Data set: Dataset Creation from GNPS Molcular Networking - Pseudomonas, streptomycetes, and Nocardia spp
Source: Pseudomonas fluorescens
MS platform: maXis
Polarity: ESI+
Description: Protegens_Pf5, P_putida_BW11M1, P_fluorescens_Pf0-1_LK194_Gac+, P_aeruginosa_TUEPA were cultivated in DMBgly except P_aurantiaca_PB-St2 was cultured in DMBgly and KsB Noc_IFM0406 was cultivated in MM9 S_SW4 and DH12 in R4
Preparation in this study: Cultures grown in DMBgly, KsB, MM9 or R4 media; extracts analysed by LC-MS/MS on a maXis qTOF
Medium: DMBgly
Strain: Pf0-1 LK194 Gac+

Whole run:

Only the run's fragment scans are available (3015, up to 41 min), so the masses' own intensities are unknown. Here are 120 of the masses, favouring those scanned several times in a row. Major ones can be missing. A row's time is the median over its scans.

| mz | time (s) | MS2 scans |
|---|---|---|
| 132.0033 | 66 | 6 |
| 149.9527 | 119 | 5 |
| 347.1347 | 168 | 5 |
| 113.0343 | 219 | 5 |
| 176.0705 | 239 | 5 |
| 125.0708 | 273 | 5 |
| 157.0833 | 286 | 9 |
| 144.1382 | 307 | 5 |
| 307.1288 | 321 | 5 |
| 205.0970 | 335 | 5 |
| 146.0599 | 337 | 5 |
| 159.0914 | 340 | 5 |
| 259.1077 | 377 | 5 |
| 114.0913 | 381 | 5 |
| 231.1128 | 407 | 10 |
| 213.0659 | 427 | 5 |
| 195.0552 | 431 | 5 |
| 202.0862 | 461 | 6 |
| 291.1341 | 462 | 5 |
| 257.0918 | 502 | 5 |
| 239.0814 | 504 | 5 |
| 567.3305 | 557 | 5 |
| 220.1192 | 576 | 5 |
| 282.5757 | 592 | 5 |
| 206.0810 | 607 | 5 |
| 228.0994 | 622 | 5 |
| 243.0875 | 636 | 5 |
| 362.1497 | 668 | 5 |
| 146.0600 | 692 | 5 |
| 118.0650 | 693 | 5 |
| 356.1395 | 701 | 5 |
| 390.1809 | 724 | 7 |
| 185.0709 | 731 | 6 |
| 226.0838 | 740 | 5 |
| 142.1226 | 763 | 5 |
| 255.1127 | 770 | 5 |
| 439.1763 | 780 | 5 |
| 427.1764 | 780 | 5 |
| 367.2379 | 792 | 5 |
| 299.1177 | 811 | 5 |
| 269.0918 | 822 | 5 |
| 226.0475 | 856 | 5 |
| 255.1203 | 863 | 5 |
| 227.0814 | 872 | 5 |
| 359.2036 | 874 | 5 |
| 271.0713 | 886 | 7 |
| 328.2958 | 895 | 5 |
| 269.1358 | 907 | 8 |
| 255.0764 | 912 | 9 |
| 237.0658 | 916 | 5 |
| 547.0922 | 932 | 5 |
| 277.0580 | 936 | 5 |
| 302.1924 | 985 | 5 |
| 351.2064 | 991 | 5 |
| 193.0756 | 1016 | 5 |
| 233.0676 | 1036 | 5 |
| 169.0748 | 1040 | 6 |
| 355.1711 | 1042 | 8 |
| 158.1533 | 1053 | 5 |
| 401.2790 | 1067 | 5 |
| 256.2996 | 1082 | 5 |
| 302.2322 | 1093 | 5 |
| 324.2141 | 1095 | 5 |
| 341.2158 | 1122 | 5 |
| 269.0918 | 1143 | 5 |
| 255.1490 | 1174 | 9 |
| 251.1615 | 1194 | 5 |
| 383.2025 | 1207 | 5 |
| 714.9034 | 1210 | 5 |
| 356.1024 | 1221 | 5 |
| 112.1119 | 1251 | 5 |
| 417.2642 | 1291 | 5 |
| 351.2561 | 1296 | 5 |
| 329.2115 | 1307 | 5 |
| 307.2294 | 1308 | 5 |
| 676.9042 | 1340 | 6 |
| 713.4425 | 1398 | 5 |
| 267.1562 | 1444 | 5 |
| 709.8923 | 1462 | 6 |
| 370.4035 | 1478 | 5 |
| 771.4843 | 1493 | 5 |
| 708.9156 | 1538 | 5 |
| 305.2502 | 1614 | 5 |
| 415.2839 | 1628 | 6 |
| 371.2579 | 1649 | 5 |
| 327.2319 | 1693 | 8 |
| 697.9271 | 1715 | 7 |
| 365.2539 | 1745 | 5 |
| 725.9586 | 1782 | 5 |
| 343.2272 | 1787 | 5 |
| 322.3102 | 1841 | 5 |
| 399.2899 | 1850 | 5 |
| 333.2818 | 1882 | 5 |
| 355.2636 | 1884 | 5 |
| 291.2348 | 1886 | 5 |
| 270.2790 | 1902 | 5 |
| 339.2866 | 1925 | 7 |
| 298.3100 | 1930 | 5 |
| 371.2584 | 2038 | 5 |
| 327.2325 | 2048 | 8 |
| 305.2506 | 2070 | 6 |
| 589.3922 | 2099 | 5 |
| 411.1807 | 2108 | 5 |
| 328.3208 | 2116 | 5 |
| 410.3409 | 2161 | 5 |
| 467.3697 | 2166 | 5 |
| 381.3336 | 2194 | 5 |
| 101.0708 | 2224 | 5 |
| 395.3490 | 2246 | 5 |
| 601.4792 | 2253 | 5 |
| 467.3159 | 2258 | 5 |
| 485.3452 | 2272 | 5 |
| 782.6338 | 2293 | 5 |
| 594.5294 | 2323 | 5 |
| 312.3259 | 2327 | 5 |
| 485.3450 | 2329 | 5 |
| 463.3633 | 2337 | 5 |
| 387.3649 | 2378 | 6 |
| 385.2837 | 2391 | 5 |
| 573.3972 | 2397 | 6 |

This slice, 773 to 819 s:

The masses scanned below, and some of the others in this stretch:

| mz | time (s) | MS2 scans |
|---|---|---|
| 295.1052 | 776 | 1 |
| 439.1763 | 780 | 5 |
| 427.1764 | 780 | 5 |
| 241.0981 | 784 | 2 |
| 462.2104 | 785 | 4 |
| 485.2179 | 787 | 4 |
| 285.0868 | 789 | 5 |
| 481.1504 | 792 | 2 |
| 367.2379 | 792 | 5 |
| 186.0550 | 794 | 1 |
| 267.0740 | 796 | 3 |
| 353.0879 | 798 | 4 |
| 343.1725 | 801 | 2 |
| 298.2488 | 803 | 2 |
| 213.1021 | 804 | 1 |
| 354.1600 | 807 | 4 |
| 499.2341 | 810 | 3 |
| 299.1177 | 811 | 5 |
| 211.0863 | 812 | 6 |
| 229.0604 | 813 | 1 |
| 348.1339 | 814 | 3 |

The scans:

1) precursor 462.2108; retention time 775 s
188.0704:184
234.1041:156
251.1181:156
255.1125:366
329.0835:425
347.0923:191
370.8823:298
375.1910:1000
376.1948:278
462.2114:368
Unassigned.

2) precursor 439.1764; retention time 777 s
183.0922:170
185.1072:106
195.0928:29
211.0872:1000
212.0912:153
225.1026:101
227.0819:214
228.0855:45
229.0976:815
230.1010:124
Ion C26H23N4O3+, likely [M+H]+ of C26H22N4O3; structure open.
Peak assignments:
- 183.0922 C12H11N2+
- 185.1072 C12H13N2+
- 211.0872 C13H11N2O+
- 225.1026 C14H13N2O+
- 227.0819 C13H11N2O2+
- 229.0976 C13H13N2O2+

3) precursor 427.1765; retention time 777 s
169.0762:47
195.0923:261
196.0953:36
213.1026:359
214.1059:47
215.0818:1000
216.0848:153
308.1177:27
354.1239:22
Ion C25H23N4O3+, likely [M+H]+ of C25H22N4O3; structure open.
Peak assignments:
- 169.0762 C11H9N2+
- 195.0923 C13H11N2+
- 213.1026 C13H13N2O+
- 215.0818 C12H11N2O2+

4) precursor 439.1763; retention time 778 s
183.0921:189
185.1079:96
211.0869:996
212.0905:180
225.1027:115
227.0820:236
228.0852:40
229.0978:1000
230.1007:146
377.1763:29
Ion C26H23N4O3+, likely [M+H]+ of C26H22N4O3; structure open.
Peak assignments:
- 183.0921 C12H11N2+
- 185.1079 C12H13N2+
- 211.0869 C13H11N2O+
- 225.1027 C14H13N2O+
- 227.0820 C13H11N2O2+
- 229.0978 C13H13N2O2+

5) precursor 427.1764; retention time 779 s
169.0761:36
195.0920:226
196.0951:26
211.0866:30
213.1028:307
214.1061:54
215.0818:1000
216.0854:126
Ion C25H23N4O3+, likely [M+H]+ of C25H22N4O3; structure open.
Peak assignments:
- 195.0920 C13H11N2+
- 213.1028 C13H13N2O+
- 215.0818 C12H11N2O2+

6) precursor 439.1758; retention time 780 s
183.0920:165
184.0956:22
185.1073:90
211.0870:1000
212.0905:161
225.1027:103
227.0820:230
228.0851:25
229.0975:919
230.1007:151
Ion C26H23N4O3+, likely [M+H]+ of C26H22N4O3; structure open.
Peak assignments:
- 183.0920 C12H11N2+
- 185.1073 C12H13N2+
- 211.0870 C13H11N2O+
- 225.1027 C14H13N2O+
- 227.0820 C13H11N2O2+
- 229.0975 C13H13N2O2+

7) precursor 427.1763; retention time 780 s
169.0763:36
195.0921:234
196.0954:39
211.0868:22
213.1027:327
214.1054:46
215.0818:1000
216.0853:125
Ion C25H23N4O3+, likely [M+H]+ of C25H22N4O3; structure open.
Peak assignments:
- 195.0921 C13H11N2+
- 213.1027 C13H13N2O+
- 215.0818 C12H11N2O2+

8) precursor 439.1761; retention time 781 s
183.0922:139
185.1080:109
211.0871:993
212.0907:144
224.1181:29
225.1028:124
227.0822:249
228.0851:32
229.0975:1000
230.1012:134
Ion C26H23N4O3+, likely [M+H]+ of C26H22N4O3; structure open.
Peak assignments:
- 183.0922 C12H11N2+
- 185.1080 C12H13N2+
- 211.0871 C13H11N2O+
- 225.1028 C14H13N2O+
- 227.0822 C13H11N2O2+
- 229.0975 C13H13N2O2+

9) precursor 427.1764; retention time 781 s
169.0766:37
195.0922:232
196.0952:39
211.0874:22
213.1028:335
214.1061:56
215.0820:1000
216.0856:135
Ion C25H23N4O3+, likely [M+H]+ of C25H22N4O3; structure open.
Peak assignments:
- 195.0922 C13H11N2+
- 213.1028 C13H13N2O+
- 215.0820 C12H11N2O2+

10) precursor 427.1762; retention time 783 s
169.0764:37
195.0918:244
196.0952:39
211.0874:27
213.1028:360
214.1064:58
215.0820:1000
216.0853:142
Ion C25H23N4O3+, likely [M+H]+ of C25H22N4O3; structure open.
Peak assignments:
- 195.0918 C13H11N2+
- 213.1028 C13H13N2O+
- 215.0820 C12H11N2O2+

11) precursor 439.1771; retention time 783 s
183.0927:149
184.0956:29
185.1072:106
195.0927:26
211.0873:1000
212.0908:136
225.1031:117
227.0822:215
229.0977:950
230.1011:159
Ion C26H23N4O3+, likely [M+H]+ of C26H22N4O3; structure open.
Peak assignments:
- 183.0927 C12H11N2+
- 185.1072 C12H13N2+
- 211.0873 C13H11N2O+
- 225.1031 C14H13N2O+
- 227.0822 C13H11N2O2+
- 229.0977 C13H13N2O2+

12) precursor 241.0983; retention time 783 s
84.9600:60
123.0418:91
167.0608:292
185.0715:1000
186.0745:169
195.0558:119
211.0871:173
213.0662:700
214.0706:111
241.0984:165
[M+H]+ of C14H12N2O2; best candidate, uncertain: CCOC(=O)c1cc2c(cn1)[nH]c1ccccc12.
Ranked candidates for C14H12N2O2 [M+H]+:
- CCOC(=O)c1cc2c(cn1)[nH]c1ccccc12: 0.59
- 1-Ethoxycarbonyl-beta-carboline, CCOC(=O)c1nccc2c1[nH]c1ccccc12: 0.19
- none of these: 0.22
Peak assignments:
- 167.0608 C11H7N2+ (C3H6O2 lost)
- 185.0715 C11H9N2O+ (C3H4O lost)
- 195.0558 C12H7N2O+ (C2H6O lost)
- 211.0871 C13H11N2O+ (CH2O lost)
- 213.0662 C12H9N2O2+ (C2H4 lost)
- 241.0984 C14H13N2O2+ (precursor)

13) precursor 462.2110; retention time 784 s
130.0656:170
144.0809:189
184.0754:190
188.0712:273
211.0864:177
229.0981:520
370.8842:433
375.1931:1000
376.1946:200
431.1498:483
Small ions: 144.0809 C10H10N+, 130.0656 C9H8N+.

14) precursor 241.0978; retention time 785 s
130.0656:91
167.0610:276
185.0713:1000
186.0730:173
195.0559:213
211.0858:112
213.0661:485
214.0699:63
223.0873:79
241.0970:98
[M+H]+ of C14H12N2O2; best candidate, uncertain: CCOC(=O)c1cc2c(cn1)[nH]c1ccccc12.
Ranked candidates for C14H12N2O2 [M+H]+:
- CCOC(=O)c1cc2c(cn1)[nH]c1ccccc12: 0.57
- 1-Ethoxycarbonyl-beta-carboline, CCOC(=O)c1nccc2c1[nH]c1ccccc12: 0.19
- none of these: 0.24
Peak assignments:
- 130.0656 C9H8N+
- 167.0610 C11H7N2+ (C3H6O2 lost)
- 185.0713 C11H9N2O+ (C3H4O lost)
- 195.0559 C12H7N2O+ (C2H6O lost)
- 213.0661 C12H9N2O2+ (C2H4 lost)
- 223.0873 C14H11N2O+ (H2O lost)
- 241.0970 C14H13N2O2+ (precursor)

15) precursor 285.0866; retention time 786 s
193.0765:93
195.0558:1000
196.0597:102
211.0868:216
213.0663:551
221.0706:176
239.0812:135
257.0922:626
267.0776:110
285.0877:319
Ion C15H13N2O4+, likely [M+H]+ of C15H12N2O4; structure open. Class: Harmala alkaloids.
Ranked candidates for C15H12N2O4 [M+H]+:
- O=C(O)c1cc2c([nH]c3ccccc32)c(C(=O)CCO)n1 (in silico): 0.11
- CC(O)C(=O)c1nc(C(=O)O)cc2c1[nH]c1ccccc12 (in silico): 0.04
- none of these: 0.85
Peak assignments:
- 193.0765 C13H9N2+ (C2H4O4 lost)
- 195.0558 C12H7N2O+ (C3H6O3 lost)
- 211.0868 C13H11N2O+ (C2H2O3 lost)
- 213.0663 C12H9N2O2+ (C3H4O2 lost)
- 221.0706 C14H9N2O+ (CH2O2 + H2O lost)
- 239.0812 C14H11N2O2+ (CH2O2 lost)
- 257.0922 C14H13N2O3+ (CO lost)
- 267.0776 C15H11N2O3+ (H2O lost)
- 285.0877 C15H13N2O4+ (precursor)

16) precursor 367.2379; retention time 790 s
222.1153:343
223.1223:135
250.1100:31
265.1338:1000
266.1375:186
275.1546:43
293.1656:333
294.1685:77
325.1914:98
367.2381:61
Ion formula probably C23H31N2O2+.
Peak assignments:
- 222.1153 C15H14N2+•
- 223.1223 C15H15N2+
- 265.1338 C17H17N2O+
- 293.1656 C19H21N2O+ (C4H10O lost)
- 325.1914 C20H25N2O2+ (C3H6 lost)
- 367.2381 C23H31N2O2+ (precursor)

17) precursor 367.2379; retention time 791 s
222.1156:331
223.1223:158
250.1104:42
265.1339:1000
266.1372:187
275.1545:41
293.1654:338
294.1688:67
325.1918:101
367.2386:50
Ion formula probably C23H31N2O2+.
Peak assignments:
- 222.1156 C15H14N2+•
- 223.1223 C15H15N2+
- 265.1339 C17H17N2O+
- 293.1654 C19H21N2O+ (C4H10O lost)
- 325.1918 C20H25N2O2+ (C3H6 lost)
- 367.2386 C23H31N2O2+ (precursor)

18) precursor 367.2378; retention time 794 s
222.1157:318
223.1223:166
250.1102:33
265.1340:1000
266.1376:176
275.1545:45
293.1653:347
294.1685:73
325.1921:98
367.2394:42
Ion formula probably C23H31N2O2+.
Peak assignments:
- 222.1157 C15H14N2+•
- 223.1223 C15H15N2+
- 265.1340 C17H17N2O+
- 293.1653 C19H21N2O+ (C4H10O lost)
- 325.1921 C20H25N2O2+ (C3H6 lost)
- 367.2394 C23H31N2O2+ (precursor)

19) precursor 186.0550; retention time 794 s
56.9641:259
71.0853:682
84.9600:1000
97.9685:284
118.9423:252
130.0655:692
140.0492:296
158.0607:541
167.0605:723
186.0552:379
Ion formula probably C11H8NO2+.

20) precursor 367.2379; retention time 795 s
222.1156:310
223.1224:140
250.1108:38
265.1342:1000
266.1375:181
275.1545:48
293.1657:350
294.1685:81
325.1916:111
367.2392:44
Ion formula probably C23H31N2O2+.
Peak assignments:
- 222.1156 C15H14N2+•
- 223.1224 C15H15N2+
- 265.1342 C17H17N2O+
- 293.1657 C19H21N2O+ (C4H10O lost)
- 325.1916 C20H25N2O2+ (C3H6 lost)
- 367.2392 C23H31N2O2+ (precursor)

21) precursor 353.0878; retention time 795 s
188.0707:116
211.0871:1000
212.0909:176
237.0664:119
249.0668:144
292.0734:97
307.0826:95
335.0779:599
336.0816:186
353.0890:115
[M+H]+ of C17H12N4O5; a weak lead is O=C1NC(=O)C2(OC3c4ccccc4C=NN3C3=C2C(=O)CC3)C(=O)N1 or something close to it.
Ranked candidates for C17H12N4O5 [M+H]+:
- O=C1NC(=O)C2(OC3c4ccccc4C=NN3C3=C2C(=O)CC3)C(=O)N1: 0.36
- none of these: 0.64
Peak assignments:
- 188.0707 C11H10NO2+
- 211.0871 C13H11N2O+
- 237.0664 C14H9N2O2+
- 249.0668 C15H9N2O2+
- 292.0734 C16H10N3O3+ (CH3NO2 lost)
- 307.0826 C16H11N4O3+ (CH2O2 lost)
- 335.0779 C17H11N4O4+ (H2O lost)
- 353.0890 C17H13N4O5+ (precursor)

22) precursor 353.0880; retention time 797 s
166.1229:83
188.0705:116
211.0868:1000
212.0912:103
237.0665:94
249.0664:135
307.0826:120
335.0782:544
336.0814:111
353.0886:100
[M+H]+ of C17H12N4O5; a weak lead is O=C1NC(=O)C2(OC3c4ccccc4C=NN3C3=C2C(=O)CC3)C(=O)N1 or something close to it.
Ranked candidates for C17H12N4O5 [M+H]+:
- O=C1NC(=O)C2(OC3c4ccccc4C=NN3C3=C2C(=O)CC3)C(=O)N1: 0.36
- none of these: 0.64
Peak assignments:
- 188.0705 C11H10NO2+
- 211.0868 C13H11N2O+
- 237.0665 C14H9N2O2+
- 249.0664 C15H9N2O2+
- 307.0826 C16H11N4O3+ (CH2O2 lost)
- 335.0782 C17H11N4O4+ (H2O lost)
- 353.0886 C17H13N4O5+ (precursor)

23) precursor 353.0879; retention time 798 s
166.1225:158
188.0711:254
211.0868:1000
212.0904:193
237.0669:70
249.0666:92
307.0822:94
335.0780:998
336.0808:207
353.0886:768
[M+H]+ of C17H12N4O5; a weak lead is O=C1NC(=O)C2(OC3c4ccccc4C=NN3C3=C2C(=O)CC3)C(=O)N1 or something close to it.
Ranked candidates for C17H12N4O5 [M+H]+:
- O=C1NC(=O)C2(OC3c4ccccc4C=NN3C3=C2C(=O)CC3)C(=O)N1: 0.36
- none of these: 0.64
Peak assignments:
- 188.0711 C11H10NO2+
- 211.0868 C13H11N2O+
- 237.0669 C14H9N2O2+
- 249.0666 C15H9N2O2+
- 307.0822 C16H11N4O3+ (CH2O2 lost)
- 335.0780 C17H11N4O4+ (H2O lost)
- 353.0886 C17H13N4O5+ (precursor)

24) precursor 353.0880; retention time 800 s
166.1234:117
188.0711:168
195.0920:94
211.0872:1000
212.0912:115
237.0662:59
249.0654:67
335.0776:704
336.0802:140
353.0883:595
[M+H]+ of C17H12N4O5; a weak lead is O=C1NC(=O)C2(OC3c4ccccc4C=NN3C3=C2C(=O)CC3)C(=O)N1 or something close to it.
Ranked candidates for C17H12N4O5 [M+H]+:
- O=C1NC(=O)C2(OC3c4ccccc4C=NN3C3=C2C(=O)CC3)C(=O)N1: 0.36
- none of these: 0.64
Peak assignments:
- 188.0711 C11H10NO2+
- 195.0920 C13H11N2+
- 211.0872 C13H11N2O+
- 237.0662 C14H9N2O2+
- 249.0654 C15H9N2O2+
- 335.0776 C17H11N4O4+ (H2O lost)
- 353.0883 C17H13N4O5+ (precursor)

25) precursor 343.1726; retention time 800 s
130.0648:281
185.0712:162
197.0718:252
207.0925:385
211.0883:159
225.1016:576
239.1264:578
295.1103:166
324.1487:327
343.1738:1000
Small ions: 130.0648 C9H8N+.

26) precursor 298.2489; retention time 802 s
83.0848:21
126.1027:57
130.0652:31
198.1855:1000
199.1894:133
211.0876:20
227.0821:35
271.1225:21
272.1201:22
Candidate ion formulas, none certain: C16H32N3O2+, score 0.55. Top candidate: [M+H]+ of C16H31N3O2. If C16H32N3O2+: fragment formulas: 198.1855 C12H24NO+, 126.1027 C6H12N3+.

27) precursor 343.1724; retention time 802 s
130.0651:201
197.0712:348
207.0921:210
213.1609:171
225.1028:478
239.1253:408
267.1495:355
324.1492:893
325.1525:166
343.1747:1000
Small ions: 130.0651 C9H8N+.

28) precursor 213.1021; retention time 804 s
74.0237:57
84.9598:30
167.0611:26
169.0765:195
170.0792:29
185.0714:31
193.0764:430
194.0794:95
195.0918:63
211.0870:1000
Ion C13H13N2O+, likely [M+H]+ of C13H12N2O; structure open.

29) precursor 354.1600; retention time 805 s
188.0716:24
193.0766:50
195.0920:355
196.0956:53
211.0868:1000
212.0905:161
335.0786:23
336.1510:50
Candidate ion formulas, none certain: C23H20N3O+, score 0.86; C20H21FN3O2+, score 0.09. Top candidate: [M+H]+ of C23H19N3O. If C23H20N3O+: assigned product ions: 336.1510 C23H18N3+, 211.0868 C13H11N2O+, 195.0920 C13H11N2+, 193.0766 C13H9N2+.

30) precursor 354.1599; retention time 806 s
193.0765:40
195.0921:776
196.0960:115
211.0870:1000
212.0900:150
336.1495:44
Candidate ion formulas, none certain: C23H20N3O+, score 0.90. Top candidate: [M+H]+ of C23H19N3O. If C23H20N3O+: assigned ions: 336.1495 C23H18N3+, 211.0870 C13H11N2O+, 195.0921 C13H11N2+, 193.0765 C13H9N2+.

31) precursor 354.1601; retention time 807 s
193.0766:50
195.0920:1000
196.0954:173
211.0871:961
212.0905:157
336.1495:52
Candidate ion formulas, none certain: C23H20N3O+, score 0.88. Top candidate: [M+H]+ of C23H19N3O. If C23H20N3O+: assigned product ions: 336.1495 C23H18N3+, 211.0871 C13H11N2O+, 195.0920 C13H11N2+, 193.0766 C13H9N2+.

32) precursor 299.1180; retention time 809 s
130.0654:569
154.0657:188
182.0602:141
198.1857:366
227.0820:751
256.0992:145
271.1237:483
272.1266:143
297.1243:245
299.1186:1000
Ion formula probably C20H15N2O+.

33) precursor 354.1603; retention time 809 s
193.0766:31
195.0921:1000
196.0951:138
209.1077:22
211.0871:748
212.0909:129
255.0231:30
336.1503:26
Candidate ion formulas, none certain: C20H21FN3O2+, score 0.70; C23H20N3O+, score 0.18. Top candidate: [M+H]+ of C20H20FN3O2.

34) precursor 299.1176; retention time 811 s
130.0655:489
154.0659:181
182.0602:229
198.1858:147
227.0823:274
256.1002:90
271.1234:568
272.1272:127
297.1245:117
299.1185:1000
Ion formula probably C20H15N2O+.
Peak assignments:
- 130.0655 C9H8N+
- 154.0659 C11H8N+
- 182.0602 C12H8NO+
- 256.1002 C18H12N2+•
- 271.1234 C19H15N2+ (CO lost)
- 299.1185 C20H15N2O+ (precursor)

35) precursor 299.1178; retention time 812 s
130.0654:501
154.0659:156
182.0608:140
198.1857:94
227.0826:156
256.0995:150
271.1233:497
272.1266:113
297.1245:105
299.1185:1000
Ion formula probably C20H15N2O+.
Peak assignments:
- 130.0654 C9H8N+
- 154.0659 C11H8N+
- 182.0608 C12H8NO+
- 256.0995 C18H12N2+•
- 271.1233 C19H15N2+ (CO lost)
- 299.1185 C20H15N2O+ (precursor)

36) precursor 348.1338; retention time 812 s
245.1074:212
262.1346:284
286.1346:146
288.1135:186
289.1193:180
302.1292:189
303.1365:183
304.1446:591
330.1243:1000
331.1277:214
Ion C20H18N3O3+, likely [M+H]+ of C20H17N3O3; structure open.
Peak assignments:
- 245.1074 C17H13N2+
- 262.1346 C17H16N3+ (C3H2O3 lost)
- 286.1346 C19H16N3+ (CH2O3 lost)
- 288.1135 C18H14N3O+ (C2H4O2 lost)
- 302.1292 C19H16N3O+ (CH2O2 lost)
- 303.1365 C19H17N3O+•
- 304.1446 C19H18N3O+ (CO2 lost)
- 330.1243 C20H16N3O2+ (H2O lost)

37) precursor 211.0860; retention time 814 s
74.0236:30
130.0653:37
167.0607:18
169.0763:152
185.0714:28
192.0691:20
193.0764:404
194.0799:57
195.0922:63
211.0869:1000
Composition C13H11N2O+; not identified further. Class: Harmala alkaloids.
Peak assignments:
- 130.0653 C9H8N+ (C4H3NO lost)
- 167.0607 C11H7N2+ (C2H4O lost)
- 169.0763 C11H9N2+ (C2H2O lost)
- 185.0714 C11H9N2O+ (C2H2 lost)
- 193.0764 C13H9N2+ (H2O lost)
- 211.0869 C13H11N2O+ (precursor)

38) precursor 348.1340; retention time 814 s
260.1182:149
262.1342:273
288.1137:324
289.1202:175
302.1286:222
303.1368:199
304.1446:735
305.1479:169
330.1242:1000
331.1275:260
Ion C20H18N3O3+, likely [M+H]+ of C20H17N3O3; structure open.
Peak assignments:
- 260.1182 C17H14N3+ (C3H4O3 lost)
- 262.1342 C17H16N3+ (C3H2O3 lost)
- 288.1137 C18H14N3O+ (C2H4O2 lost)
- 289.1202 C18H15N3O+•
- 302.1286 C19H16N3O+ (CH2O2 lost)
- 303.1368 C19H17N3O+•
- 304.1446 C19H18N3O+ (CO2 lost)
- 330.1242 C20H16N3O2+ (H2O lost)

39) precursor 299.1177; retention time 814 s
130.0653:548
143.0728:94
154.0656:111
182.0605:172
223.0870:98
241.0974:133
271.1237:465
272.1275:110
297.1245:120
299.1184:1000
Ion C20H15N2O+, likely [M+H]+ of C20H14N2O; structure open.
Ranked candidates for C20H14N2O [M+H]+:
- O=C1Cc2c([nH]c3ccccc23)C=Cc2c1[nH]c1ccccc21 (in silico): 0.09
- O=C1C(=Cc2c[nH]c3ccccc23)Cc2c1[nH]c1ccccc21 (in silico): 0.03
- none of these: 0.88
Peak assignments:
- 130.0653 C9H8N+
- 143.0728 C10H9N+•
- 154.0656 C11H8N+
- 182.0605 C12H8NO+
- 223.0870 C14H11N2O+ (C6H4 lost)
- 271.1237 C19H15N2+ (CO lost)
- 299.1184 C20H15N2O+ (precursor)

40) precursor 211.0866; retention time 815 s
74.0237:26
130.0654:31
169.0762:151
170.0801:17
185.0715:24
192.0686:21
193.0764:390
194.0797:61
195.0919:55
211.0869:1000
Composition C13H11N2O+; not identified further.
Peak assignments:
- 130.0654 C9H8N+ (C4H3NO lost)
- 169.0762 C11H9N2+ (C2H2O lost)
- 185.0715 C11H9N2O+ (C2H2 lost)
- 193.0764 C13H9N2+ (H2O lost)
- 211.0869 C13H11N2O+ (precursor)

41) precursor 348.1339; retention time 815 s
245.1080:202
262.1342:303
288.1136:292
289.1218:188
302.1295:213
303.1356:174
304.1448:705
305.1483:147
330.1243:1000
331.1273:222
Ion C20H18N3O3+, likely [M+H]+ of C20H17N3O3; structure open.
Peak assignments:
- 245.1080 C17H13N2+
- 262.1342 C17H16N3+ (C3H2O3 lost)
- 288.1136 C18H14N3O+ (C2H4O2 lost)
- 302.1295 C19H16N3O+ (CH2O2 lost)
- 304.1448 C19H18N3O+ (CO2 lost)
- 330.1243 C20H16N3O2+ (H2O lost)

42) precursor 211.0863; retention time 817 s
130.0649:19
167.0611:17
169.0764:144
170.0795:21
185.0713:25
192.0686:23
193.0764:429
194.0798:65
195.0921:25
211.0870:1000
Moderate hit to 1-acetyl beta carboline, CC(=O)c1nccc2c1[nH]c1ccccc12; C13H10N2O as [M+H]+. The formula is firmer than the structure. Compound class: Alkaloids and derivatives > Harmala alkaloids.
Peak assignments:
- 167.0611 C11H7N2+ (C2H4O lost)
- 169.0764 C11H9N2+ (C2H2O lost)
- 185.0713 C11H9N2O+ (C2H2 lost)
- 193.0764 C13H9N2+ (H2O lost)
- 211.0870 C13H11N2O+ (precursor)

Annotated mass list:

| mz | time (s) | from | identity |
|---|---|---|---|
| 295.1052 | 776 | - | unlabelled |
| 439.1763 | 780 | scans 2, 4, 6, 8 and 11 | probably C26H22N4O3 [M+H]+ |
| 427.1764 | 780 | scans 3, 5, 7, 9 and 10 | probably C25H22N4O3 [M+H]+ |
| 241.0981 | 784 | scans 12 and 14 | tentatively CCOC(=O)c1cc2c(cn1)[nH]c1ccccc12, C14H12N2O2 [M+H]+ |
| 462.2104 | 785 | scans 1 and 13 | unlabelled |
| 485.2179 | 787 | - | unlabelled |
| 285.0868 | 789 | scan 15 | probably C15H12N2O4 [M+H]+ |
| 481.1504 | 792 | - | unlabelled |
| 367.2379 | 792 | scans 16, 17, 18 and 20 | tentatively C23H31N2O2+ |
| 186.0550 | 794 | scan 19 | tentatively C11H8NO2+ |
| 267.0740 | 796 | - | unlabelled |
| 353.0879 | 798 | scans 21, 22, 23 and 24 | tentatively O=C1NC(=O)C2(OC3c4ccccc4C=NN3C3=C2C(=O)CC3)C(=O)N1 or an isomer, C17H12N4O5 [M+H]+ |
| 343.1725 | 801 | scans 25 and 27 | unlabelled |
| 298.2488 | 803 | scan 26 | unlabelled |
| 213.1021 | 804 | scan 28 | probably C13H12N2O [M+H]+ |
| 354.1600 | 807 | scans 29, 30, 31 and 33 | unlabelled |
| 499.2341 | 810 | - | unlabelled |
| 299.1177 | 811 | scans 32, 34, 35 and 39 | probably C20H14N2O [M+H]+ |
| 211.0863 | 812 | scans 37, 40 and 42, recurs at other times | tentatively 1-acetyl beta carboline or an isomer, C13H10N2O [M+H]+ (perhaps background, or a peak's tail) |
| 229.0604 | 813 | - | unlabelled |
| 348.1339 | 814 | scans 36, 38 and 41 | probably C20H17N3O3 [M+H]+ |